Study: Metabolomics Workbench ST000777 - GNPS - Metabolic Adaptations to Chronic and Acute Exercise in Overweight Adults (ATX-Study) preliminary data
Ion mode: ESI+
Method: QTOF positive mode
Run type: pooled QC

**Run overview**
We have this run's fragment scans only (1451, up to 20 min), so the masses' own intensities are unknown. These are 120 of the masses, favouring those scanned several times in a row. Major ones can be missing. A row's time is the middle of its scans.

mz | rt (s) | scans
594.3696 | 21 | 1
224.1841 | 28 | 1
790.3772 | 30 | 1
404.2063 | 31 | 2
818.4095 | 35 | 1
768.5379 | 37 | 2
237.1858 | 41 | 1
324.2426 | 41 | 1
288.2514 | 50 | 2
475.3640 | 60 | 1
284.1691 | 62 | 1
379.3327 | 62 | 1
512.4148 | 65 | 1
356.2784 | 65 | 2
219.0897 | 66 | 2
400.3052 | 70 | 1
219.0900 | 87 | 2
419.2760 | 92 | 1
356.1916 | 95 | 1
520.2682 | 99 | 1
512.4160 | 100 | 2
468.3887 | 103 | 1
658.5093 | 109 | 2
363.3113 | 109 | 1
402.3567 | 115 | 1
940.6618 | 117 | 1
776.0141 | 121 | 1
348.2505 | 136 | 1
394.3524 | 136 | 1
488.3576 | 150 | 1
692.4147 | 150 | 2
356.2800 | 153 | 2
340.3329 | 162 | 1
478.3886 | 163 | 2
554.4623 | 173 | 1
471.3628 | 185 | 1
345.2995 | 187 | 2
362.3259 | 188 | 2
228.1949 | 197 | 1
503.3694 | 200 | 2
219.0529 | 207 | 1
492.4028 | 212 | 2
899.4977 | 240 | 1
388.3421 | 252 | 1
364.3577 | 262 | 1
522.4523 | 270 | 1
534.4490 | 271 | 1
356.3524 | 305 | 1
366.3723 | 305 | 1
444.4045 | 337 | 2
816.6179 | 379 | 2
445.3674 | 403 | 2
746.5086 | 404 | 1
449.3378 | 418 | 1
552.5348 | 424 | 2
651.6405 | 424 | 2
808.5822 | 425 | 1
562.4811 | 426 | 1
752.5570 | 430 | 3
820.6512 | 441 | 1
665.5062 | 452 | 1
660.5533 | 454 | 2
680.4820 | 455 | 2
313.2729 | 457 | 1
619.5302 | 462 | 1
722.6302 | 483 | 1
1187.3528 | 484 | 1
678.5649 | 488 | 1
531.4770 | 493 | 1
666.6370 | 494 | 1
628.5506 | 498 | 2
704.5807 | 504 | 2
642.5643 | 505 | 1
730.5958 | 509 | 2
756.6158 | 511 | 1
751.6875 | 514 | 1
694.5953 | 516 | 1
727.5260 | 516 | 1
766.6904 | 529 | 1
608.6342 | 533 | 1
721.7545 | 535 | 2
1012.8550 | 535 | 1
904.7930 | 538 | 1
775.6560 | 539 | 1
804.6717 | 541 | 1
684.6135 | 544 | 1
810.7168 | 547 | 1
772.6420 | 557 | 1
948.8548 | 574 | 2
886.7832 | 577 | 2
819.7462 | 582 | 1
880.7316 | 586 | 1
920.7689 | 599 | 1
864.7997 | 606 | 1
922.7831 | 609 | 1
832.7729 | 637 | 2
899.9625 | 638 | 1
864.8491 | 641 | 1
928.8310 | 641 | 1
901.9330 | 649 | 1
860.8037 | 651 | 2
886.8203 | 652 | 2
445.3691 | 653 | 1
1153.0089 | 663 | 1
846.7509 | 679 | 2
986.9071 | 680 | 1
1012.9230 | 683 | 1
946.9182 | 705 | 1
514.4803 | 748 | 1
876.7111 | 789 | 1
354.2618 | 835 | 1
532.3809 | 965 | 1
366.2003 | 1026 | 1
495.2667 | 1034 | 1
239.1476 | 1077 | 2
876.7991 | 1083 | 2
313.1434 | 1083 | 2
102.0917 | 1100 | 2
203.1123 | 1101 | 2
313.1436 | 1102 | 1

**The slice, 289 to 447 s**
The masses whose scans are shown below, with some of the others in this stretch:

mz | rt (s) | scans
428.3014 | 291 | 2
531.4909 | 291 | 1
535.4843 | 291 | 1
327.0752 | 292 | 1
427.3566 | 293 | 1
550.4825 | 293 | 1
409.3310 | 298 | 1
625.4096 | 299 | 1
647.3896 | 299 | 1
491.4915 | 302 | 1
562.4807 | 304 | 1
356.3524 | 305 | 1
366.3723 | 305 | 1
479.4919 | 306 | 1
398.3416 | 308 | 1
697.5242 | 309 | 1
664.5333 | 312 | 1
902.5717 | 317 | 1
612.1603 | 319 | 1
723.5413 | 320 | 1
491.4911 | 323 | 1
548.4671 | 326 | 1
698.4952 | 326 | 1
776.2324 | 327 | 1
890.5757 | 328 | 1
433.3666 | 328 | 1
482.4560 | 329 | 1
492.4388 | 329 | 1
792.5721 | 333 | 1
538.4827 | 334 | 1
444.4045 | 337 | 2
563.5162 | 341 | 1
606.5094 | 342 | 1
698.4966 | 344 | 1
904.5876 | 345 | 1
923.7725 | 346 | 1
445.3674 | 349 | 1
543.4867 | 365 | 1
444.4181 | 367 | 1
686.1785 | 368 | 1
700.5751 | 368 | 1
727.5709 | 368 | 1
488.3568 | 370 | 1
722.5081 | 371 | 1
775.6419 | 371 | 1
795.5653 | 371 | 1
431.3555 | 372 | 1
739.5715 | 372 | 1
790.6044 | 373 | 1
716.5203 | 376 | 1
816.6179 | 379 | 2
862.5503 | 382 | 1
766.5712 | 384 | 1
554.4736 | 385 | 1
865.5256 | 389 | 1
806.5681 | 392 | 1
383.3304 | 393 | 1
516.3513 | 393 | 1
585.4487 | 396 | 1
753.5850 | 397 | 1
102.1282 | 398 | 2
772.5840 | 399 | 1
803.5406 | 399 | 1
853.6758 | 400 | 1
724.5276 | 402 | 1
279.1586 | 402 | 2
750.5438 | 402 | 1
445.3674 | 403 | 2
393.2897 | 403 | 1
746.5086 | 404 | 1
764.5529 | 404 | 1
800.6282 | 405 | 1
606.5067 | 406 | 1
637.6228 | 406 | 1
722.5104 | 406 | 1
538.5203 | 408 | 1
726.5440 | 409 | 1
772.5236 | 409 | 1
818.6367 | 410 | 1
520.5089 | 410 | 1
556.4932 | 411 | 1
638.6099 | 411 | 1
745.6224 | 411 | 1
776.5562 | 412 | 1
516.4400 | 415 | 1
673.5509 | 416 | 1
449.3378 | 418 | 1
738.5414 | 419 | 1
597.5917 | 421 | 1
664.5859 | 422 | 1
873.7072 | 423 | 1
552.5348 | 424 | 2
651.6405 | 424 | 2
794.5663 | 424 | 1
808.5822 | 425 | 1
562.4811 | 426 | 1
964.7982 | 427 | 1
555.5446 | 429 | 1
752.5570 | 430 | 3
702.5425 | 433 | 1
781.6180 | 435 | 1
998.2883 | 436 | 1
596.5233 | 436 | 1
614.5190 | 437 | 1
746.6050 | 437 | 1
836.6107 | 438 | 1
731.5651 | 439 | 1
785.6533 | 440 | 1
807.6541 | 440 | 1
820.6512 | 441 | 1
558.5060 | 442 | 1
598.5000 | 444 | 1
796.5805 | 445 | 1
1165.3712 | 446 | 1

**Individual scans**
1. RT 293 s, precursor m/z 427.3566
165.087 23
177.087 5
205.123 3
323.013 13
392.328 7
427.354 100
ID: Ion formula probably C29H47O2+.

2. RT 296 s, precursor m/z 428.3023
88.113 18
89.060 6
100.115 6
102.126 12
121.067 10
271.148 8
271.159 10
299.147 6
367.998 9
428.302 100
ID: Low-mass fragments fit 89.060 C4H9O2+, 88.113 C5H14N+.

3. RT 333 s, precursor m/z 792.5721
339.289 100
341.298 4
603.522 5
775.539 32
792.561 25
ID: Likely formula C42H79O10P ([M+NH4]+, ion C42H83NO10P+).
Peak assignments: 339.289 C21H39O3+

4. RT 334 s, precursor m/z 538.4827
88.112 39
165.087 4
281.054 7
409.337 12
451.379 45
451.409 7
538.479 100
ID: Formula candidates: C33H64NO4+, score 0.58. If C33H64NO4+: peaks explained: 451.379 C28H51O4+, 88.112 C5H14N+.

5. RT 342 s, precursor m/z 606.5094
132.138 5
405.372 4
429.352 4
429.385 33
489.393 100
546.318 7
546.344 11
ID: Not annotated.

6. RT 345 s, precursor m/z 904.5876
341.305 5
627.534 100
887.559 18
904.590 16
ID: Likely formula C47H83O13P ([M+NH4]+, ion C47H87NO13P+).
Peak assignments: 341.305 C21H41O3+; 627.534 C41H71O4+; 904.590 C47H87NO13P+ (precursor)

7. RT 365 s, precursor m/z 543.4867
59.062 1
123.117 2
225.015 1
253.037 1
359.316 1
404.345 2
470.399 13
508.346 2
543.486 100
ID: Low-mass fragments fit 123.117 C9H15+. Formula candidates: C35H63N2O2+, score 0.27.

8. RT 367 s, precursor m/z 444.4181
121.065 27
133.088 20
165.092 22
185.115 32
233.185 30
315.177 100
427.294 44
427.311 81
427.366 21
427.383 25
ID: Low-mass fragments fit 165.092 C10H13O2+.

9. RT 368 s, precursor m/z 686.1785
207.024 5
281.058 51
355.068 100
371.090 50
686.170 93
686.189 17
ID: Likely siloxane background ion. This scan alone may not settle the call.

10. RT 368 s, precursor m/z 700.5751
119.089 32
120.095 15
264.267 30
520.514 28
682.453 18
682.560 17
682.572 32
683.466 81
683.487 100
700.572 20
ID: [M+H]+ of HexCer 18:1;O2/16:0, C40H77NO8 (rule-based lipid annotation).
Peak assignments: 682.560 C40H76NO7+ (H2O lost); 700.572 C40H78NO8+ (precursor)

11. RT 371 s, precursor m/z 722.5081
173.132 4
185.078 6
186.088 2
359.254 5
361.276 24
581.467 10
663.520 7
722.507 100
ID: Ion formula probably C41H73NO7P+.
Peak assignments: 173.132 C13H17+; 581.467 C35H66O4P+ (C6H7NO3 lost); 722.507 C41H73NO7P+ (precursor)

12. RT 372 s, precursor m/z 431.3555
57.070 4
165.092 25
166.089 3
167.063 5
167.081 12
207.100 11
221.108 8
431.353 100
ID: Low-mass fragments fit 165.092 C10H13O2+, 57.070 C4H9+.

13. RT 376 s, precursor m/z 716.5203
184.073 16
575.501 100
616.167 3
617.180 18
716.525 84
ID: Ion formula C39H75NO8P+; adduct and structure open. Likely class: Glycerophospholipids.
Peak assignments: 184.073 C5H15NO4P+; 575.501 C37H67O4+ (C2H8NO4P lost); 716.525 C39H75NO8P+ (precursor)

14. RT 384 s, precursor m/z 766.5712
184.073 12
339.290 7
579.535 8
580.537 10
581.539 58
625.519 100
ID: Ion formula probably C44H81NO7P+.
Peak assignments: 184.073 C5H15NO4P+; 339.290 C21H39O3+; 579.535 C37H71O4+ (C7H10NO3P lost)

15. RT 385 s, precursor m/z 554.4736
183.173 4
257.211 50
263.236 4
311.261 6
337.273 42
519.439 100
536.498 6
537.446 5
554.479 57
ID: Likely formula C33H60O5 ([M+NH4]+, ion C33H64NO5+).
Peak assignments: 257.211 C15H29O3+; 337.273 C21H37O3+; 519.439 C33H59O4+ (H2O + NH3 lost); 554.479 C33H64NO5+ (precursor)

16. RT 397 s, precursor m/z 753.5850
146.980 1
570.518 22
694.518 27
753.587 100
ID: Lipid SM 36:1;O2 (C41H83N2O6P, [M+Na]+); chains and positions are not fixed.
Peak assignments: 694.518 C38H74NNaO6P+ (C3H9N lost); 753.587 C41H83N2NaO6P+ (precursor)

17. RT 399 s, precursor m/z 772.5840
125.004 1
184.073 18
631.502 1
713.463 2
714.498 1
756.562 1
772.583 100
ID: Ion formula probably C43H83NO8P+.
Peak assignments: 184.073 C5H15NO4P+; 772.583 C43H83NO8P+ (precursor)

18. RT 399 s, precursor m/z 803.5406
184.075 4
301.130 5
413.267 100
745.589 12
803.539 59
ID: Ion formula C48H76NaO8+; adduct and structure open.

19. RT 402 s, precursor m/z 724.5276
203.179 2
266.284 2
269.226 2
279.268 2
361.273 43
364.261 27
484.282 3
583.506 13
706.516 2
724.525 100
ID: A weak lead: PE O-36:5, C41H74NO7P, [M+H]+.
Peak assignments: 203.179 C15H23+; 266.284 C18H36N+; 279.268 C19H35O+; 361.273 C23H37O3+; 364.261 C18H39NO4P+; 484.282 C25H43NO6P+; 583.506 C39H67O3+ (C2H8NO4P lost); 706.516 C41H73NO6P+ (H2O lost); 724.525 C41H75NO7P+ (precursor)

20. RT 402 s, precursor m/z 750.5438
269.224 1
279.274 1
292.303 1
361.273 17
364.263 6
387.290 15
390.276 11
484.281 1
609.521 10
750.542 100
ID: Likely formula C43H76NO7P ([M+H]+, ion C43H77NO7P+).
Peak assignments: 361.273 C23H37O3+; 387.290 C25H39O3+; 390.276 C20H41NO4P+; 484.281 C25H43NO6P+; 750.542 C43H77NO7P+ (precursor)

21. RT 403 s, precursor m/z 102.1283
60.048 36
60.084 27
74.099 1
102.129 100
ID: Ion formula probably C6H16N+.

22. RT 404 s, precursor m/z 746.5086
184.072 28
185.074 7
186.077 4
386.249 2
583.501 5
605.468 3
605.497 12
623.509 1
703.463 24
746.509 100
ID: Appears at about the same time as scan 19, and together they fit one molecule, C41H74NO7P, as [M+H]+ there and [M+Na]+ here. That would make the ion C41H74NNaO7P+.

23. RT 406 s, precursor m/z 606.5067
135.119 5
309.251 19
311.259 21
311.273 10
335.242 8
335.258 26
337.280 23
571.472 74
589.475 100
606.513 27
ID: Fragments are those of a diacylglycerol. Mass fits DG 16:1_18:3, C37H64O5, as [M+NH4]+.
Peak assignments: 311.259 C19H35O3+; 311.273 C23H35+; 335.258 C21H35O3+; 571.472 C37H63O4+ (H2O + NH3 lost); 606.513 C37H68NO5+ (precursor)

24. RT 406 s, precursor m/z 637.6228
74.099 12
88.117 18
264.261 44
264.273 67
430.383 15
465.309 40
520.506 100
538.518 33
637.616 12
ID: Likely formula C40H77NO3 ([M+NH4]+, ion C40H81N2O3+).

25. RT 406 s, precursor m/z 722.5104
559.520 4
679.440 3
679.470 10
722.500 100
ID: Likely the lipid PE O-34:3 (C39H74NO7P, [M+Na]+). Another ion of the same compound would help confirm this.
Peak assignments: 559.520 C34H72O3P+ (C5H2NNaO4 lost); 679.470 C37H69NaO7P+ (C2H5N lost)

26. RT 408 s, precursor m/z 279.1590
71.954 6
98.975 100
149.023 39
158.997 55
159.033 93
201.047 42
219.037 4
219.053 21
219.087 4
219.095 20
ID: Reads as calcium adduct ion (CaC10H27N2O4+).

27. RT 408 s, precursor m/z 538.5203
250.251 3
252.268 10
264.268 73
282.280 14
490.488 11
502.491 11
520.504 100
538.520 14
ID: Cer 18:1;O2/16:0, C34H67NO3, [M+H]+; ceramide by its class-specific fragments. Double-bond positions are not determined.
Peak assignments: 252.268 C17H34N+; 264.268 C18H34N+; 282.280 C18H36NO+; 538.520 C34H68NO3+ (precursor)

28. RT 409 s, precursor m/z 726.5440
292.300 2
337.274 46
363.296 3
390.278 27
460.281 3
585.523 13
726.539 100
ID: Lipid PE O-36:4 (C41H76NO7P, [M+H]+); chains and positions are not fixed.
Peak assignments: 337.274 C21H37O3+; 460.281 C23H43NO6P+; 585.523 C39H69O3+ (C2H8NO4P lost); 726.539 C41H77NO7P+ (precursor)

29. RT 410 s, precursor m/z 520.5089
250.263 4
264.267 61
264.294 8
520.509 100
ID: Comes out with scan 27, and the two masses fit one molecule, C34H67NO3, as [M+H]+ there and [M+H-H2O]+ here. So this ion is probably C34H66NO2+.
Peak assignments: 264.267 C18H34N+; 520.509 C34H66NO2+ (precursor)

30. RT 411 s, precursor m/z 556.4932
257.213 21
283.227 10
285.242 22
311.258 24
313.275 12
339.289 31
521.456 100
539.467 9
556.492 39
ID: Ion formula C33H66NO5+; adduct and structure open. Likely class: Glycerolipids.
Peak assignments: 257.213 C18H27N+•; 283.227 C17H31O3+; 285.242 C17H33O3+; 311.258 C19H35O3+; 313.275 C19H37O3+; 339.289 C21H39O3+; 521.456 C33H61O4+ (H2O + NH3 lost); 539.467 C33H63O5+ (NH3 lost); 556.492 C33H66NO5+ (precursor)

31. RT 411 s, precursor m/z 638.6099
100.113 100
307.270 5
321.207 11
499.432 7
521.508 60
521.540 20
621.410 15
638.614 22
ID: Low-mass fragments fit 100.113 C6H14N+. Formula candidates: C40H80NO4+, score 0.26.

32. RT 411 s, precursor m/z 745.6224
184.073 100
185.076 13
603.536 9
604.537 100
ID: SM 37:1;O2, C42H85N2O6P, [M+H]+; sphingomyelin by its class-specific fragments.
Peak assignments: 184.073 C5H15NO4P+

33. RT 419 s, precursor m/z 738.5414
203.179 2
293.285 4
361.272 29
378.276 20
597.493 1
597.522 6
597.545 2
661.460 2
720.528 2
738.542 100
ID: Likely formula C42H76NO7P ([M+H]+, ion C42H77NO7P+). Likely class: Glycerophospholipids.
Peak assignments: 203.179 C15H23+; 293.285 C20H37O+; 361.272 C23H37O3+; 378.276 C19H41NO4P+; 597.522 C40H69O3+ (C2H8NO4P lost); 661.460 C39H66O6P+; 738.542 C42H77NO7P+ (precursor)

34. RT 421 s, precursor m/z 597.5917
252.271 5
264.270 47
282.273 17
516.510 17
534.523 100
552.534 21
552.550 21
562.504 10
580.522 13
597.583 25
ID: Likely the lipid Cer 37:1;O2 (C37H73NO3, [M+NH4]+).
Peak assignments: 264.270 C18H34N+; 534.523 C35H68NO2+; 552.534 C35H70NO3+ (C2H7N lost)

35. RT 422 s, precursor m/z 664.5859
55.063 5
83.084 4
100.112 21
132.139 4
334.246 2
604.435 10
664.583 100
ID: Low-mass fragments fit 132.139 C7H18NO+, 100.112 C6H14N+.

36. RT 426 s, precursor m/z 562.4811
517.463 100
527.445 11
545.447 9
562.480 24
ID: Ion formula probably C35H64NO4+.
Peak assignments: 517.463 C34H61O3+ (CH3NO lost); 527.445 C35H59O3+ (H2O + NH3 lost); 562.480 C35H64NO4+ (precursor)
Candidates for C35H60O4 [M+NH4]+, with the chance of each: CC(C)CCCC1(C)C(CCC(C)C)CC2(CCC(C)C)C(=O)C1(C(=O)C(C)C)C(=O)C(CCC(C)C)=C2O 17%; not listed 83%

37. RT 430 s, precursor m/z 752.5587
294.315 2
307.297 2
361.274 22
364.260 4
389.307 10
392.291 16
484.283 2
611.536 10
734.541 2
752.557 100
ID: Lipid PE O-38:5 (C43H78NO7P, [M+H]+); chains and positions are not fixed.
Peak assignments: 294.315 C20H40N+; 361.274 C23H37O3+; 364.260 C18H39NO4P+; 389.307 C25H41O3+; 392.291 C20H43NO4P+; 484.283 C25H43NO6P+; 611.536 C41H71O3+ (C2H8NO4P lost); 752.557 C43H79NO7P+ (precursor)

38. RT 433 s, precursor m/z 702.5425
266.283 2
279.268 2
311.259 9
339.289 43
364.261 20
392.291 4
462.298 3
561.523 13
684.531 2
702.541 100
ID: Likely formula C39H76NO7P ([M+H]+, ion C39H77NO7P+).
Peak assignments: 279.268 C19H35O+; 311.259 C19H35O3+; 339.289 C21H39O3+; 364.261 C18H39NO4P+; 392.291 C20H43NO4P+; 462.298 C23H45NO6P+; 561.523 C37H69O3+ (C2H8NO4P lost); 684.531 C39H75NO6P+ (H2O lost); 702.541 C39H77NO7P+ (precursor)

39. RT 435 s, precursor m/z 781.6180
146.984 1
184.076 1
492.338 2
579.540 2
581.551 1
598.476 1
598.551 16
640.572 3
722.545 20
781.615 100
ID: Likely formula C43H87N2O6P ([M+Na]+, ion C43H87N2NaO6P+).
Peak assignments: 146.984 C4H4O4P+; 722.545 C40H78NNaO6P+ (C3H9N lost); 781.615 C43H87N2NaO6P+ (precursor)

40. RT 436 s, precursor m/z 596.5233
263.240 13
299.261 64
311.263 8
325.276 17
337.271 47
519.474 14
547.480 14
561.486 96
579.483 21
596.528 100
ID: Ion formula C36H70NO5+; adduct and structure open.
Peak assignments: 299.261 C21H33N+•; 325.276 C23H35N+•; 561.486 C36H65O4+ (H2O + NH3 lost); 596.528 C36H70NO5+ (precursor)

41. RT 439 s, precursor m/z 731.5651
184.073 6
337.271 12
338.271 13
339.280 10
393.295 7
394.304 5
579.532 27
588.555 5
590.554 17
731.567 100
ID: A weak lead: PE-Cer 38:2;O3, C40H79N2O7P, [M+H]+.
Peak assignments: 184.073 C5H15NO4P+; 338.271 C20H36NO3+; 579.532 C37H71O4+ (C3H9N2O3P lost); 731.567 C40H80N2O7P+ (precursor)

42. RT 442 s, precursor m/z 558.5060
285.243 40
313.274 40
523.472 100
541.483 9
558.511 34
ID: Lipid: DG 14:0_16:0 (C33H64O5, [M+NH4]+).
Peak assignments: 285.243 C17H33O3+; 313.274 C19H37O3+; 523.472 C33H63O4+ (H2O + NH3 lost); 541.483 C33H65O5+ (NH3 lost); 558.511 C33H68NO5+ (precursor)

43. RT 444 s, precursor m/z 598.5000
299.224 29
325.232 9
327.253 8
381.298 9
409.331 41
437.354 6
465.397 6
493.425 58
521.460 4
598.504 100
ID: Ion formula C35H68NO6+; adduct and structure open.
Peak assignments: 299.224 C20H29NO+•; 327.253 C19H35O4+; 381.298 C23H41O4+; 409.331 C25H45O4+ (C10H23NO2 lost); 493.425 C31H57O4+ (C4H11NO2 lost); 598.504 C35H68NO6+ (precursor)

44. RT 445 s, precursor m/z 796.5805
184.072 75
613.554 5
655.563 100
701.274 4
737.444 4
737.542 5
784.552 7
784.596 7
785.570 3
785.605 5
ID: Ion formula probably C45H83NO8P+.
Peak assignments: 184.072 C5H15NO4P+; 613.554 C41H73O3+ (C4H10NO5P lost); 655.563 C43H75O4+ (C2H8NO4P lost)

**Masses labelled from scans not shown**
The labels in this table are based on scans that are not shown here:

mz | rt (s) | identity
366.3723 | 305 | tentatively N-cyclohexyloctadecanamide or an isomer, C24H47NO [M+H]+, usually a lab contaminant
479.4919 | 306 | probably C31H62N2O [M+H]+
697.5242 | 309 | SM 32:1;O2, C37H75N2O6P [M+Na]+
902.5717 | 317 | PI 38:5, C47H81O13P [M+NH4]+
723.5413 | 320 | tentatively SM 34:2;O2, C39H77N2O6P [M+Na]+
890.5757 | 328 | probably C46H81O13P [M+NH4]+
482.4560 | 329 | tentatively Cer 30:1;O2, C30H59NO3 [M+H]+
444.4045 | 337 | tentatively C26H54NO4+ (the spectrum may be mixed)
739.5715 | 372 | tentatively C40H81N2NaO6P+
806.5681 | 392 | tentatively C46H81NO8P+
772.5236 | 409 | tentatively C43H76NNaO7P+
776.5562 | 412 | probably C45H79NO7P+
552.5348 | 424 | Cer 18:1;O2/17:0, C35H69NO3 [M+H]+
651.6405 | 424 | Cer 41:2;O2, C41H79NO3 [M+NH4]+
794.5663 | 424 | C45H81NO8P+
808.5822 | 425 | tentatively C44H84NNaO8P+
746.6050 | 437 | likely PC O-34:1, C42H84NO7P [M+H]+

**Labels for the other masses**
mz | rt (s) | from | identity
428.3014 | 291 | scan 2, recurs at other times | not assigned (perhaps background, or a peak's tail)
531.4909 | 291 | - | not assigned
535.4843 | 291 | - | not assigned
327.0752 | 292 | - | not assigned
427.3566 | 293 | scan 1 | tentatively C29H47O2+
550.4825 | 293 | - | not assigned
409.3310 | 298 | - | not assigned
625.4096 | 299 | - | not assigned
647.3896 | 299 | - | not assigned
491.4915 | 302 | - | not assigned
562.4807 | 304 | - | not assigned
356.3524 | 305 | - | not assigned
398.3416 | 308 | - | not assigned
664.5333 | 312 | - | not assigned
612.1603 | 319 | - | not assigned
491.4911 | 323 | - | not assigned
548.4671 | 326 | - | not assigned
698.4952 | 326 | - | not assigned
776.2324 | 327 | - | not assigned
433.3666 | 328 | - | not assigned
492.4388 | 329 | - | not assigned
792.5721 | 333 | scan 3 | probably C42H79O10P [M+NH4]+
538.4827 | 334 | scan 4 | not assigned
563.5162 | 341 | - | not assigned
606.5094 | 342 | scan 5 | not assigned
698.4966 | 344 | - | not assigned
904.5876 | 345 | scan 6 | probably C47H83O13P [M+NH4]+
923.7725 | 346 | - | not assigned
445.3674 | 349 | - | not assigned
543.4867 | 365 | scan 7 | not assigned
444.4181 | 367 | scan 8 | not assigned
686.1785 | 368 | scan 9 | probably a siloxane background ion
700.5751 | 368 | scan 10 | HexCer 18:1;O2/16:0, C40H77NO8 [M+H]+
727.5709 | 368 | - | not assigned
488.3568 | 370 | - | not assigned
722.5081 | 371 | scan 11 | tentatively C41H73NO7P+
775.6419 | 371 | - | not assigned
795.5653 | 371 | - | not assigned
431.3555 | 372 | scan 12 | not assigned
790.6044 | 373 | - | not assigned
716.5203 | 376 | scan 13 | C39H75NO8P+
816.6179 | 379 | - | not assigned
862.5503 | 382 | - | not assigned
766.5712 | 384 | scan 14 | tentatively C44H81NO7P+
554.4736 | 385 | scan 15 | probably C33H60O5 [M+NH4]+
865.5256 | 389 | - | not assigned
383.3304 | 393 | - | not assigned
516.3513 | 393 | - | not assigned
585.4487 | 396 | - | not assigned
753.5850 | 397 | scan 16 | SM 36:1;O2, C41H83N2O6P [M+Na]+
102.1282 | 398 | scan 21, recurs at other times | tentatively C6H16N+ (perhaps background, or a peak's tail)
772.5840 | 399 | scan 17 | tentatively C43H83NO8P+
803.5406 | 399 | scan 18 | C48H76NaO8+
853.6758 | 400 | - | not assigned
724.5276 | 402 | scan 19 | tentatively PE O-36:5, C41H74NO7P [M+H]+
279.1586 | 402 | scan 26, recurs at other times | probably a calcium adduct ion (perhaps background, or a peak's tail)
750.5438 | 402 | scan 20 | probably C43H76NO7P [M+H]+
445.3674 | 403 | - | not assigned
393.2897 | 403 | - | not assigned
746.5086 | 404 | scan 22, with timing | probably [M+Na]+ of the molecule that gives 724.5276 (tentatively PE O-36:5)
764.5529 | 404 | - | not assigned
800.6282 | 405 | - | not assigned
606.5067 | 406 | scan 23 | DG 16:1_18:3, C37H64O5 [M+NH4]+
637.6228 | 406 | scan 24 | probably C40H77NO3 [M+NH4]+
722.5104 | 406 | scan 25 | likely PE O-34:3, C39H74NO7P [M+Na]+
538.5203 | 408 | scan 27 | Cer 18:1;O2/16:0, C34H67NO3 [M+H]+
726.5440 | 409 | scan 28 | PE O-36:4, C41H76NO7P [M+H]+
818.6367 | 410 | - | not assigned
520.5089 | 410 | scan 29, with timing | probably [M+H-H2O]+ of the molecule that gives 538.5203 (Cer 18:1;O2/16:0)
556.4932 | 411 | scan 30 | C33H66NO5+
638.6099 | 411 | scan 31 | not assigned
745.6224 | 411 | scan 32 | SM 37:1;O2, C42H85N2O6P [M+H]+
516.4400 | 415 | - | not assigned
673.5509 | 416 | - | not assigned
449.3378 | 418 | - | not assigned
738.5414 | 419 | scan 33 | probably C42H76NO7P [M+H]+
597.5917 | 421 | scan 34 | likely Cer 37:1;O2, C37H73NO3 [M+NH4]+
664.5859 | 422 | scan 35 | not assigned
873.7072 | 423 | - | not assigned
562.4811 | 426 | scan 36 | tentatively C35H64NO4+
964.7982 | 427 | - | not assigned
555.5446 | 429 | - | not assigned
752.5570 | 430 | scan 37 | PE O-38:5, C43H78NO7P [M+H]+
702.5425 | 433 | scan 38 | probably C39H76NO7P [M+H]+
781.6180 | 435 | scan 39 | probably C43H87N2O6P [M+Na]+
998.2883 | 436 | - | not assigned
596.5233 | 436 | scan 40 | C36H70NO5+
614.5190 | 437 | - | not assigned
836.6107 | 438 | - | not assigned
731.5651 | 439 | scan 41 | tentatively PE-Cer 38:2;O3, C40H79N2O7P [M+H]+
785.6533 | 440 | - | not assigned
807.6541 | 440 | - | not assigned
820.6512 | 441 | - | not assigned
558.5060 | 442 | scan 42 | DG 14:0_16:0, C33H64O5 [M+NH4]+
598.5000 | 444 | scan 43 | C35H68NO6+
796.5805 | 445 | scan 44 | tentatively C45H83NO8P+
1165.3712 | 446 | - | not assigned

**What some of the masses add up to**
- At 402 s, 2 masses probably come from one molecule, tentatively PE O-36:5 (C41H74NO7P): 724.5276 [M+H]+ and 746.5086 [M+Na]+.
- At 408 s, 2 masses probably come from one molecule, Cer 18:1;O2/16:0 (C34H67NO3): 538.5203 [M+H]+ and 520.5089 [M+H-H2O]+.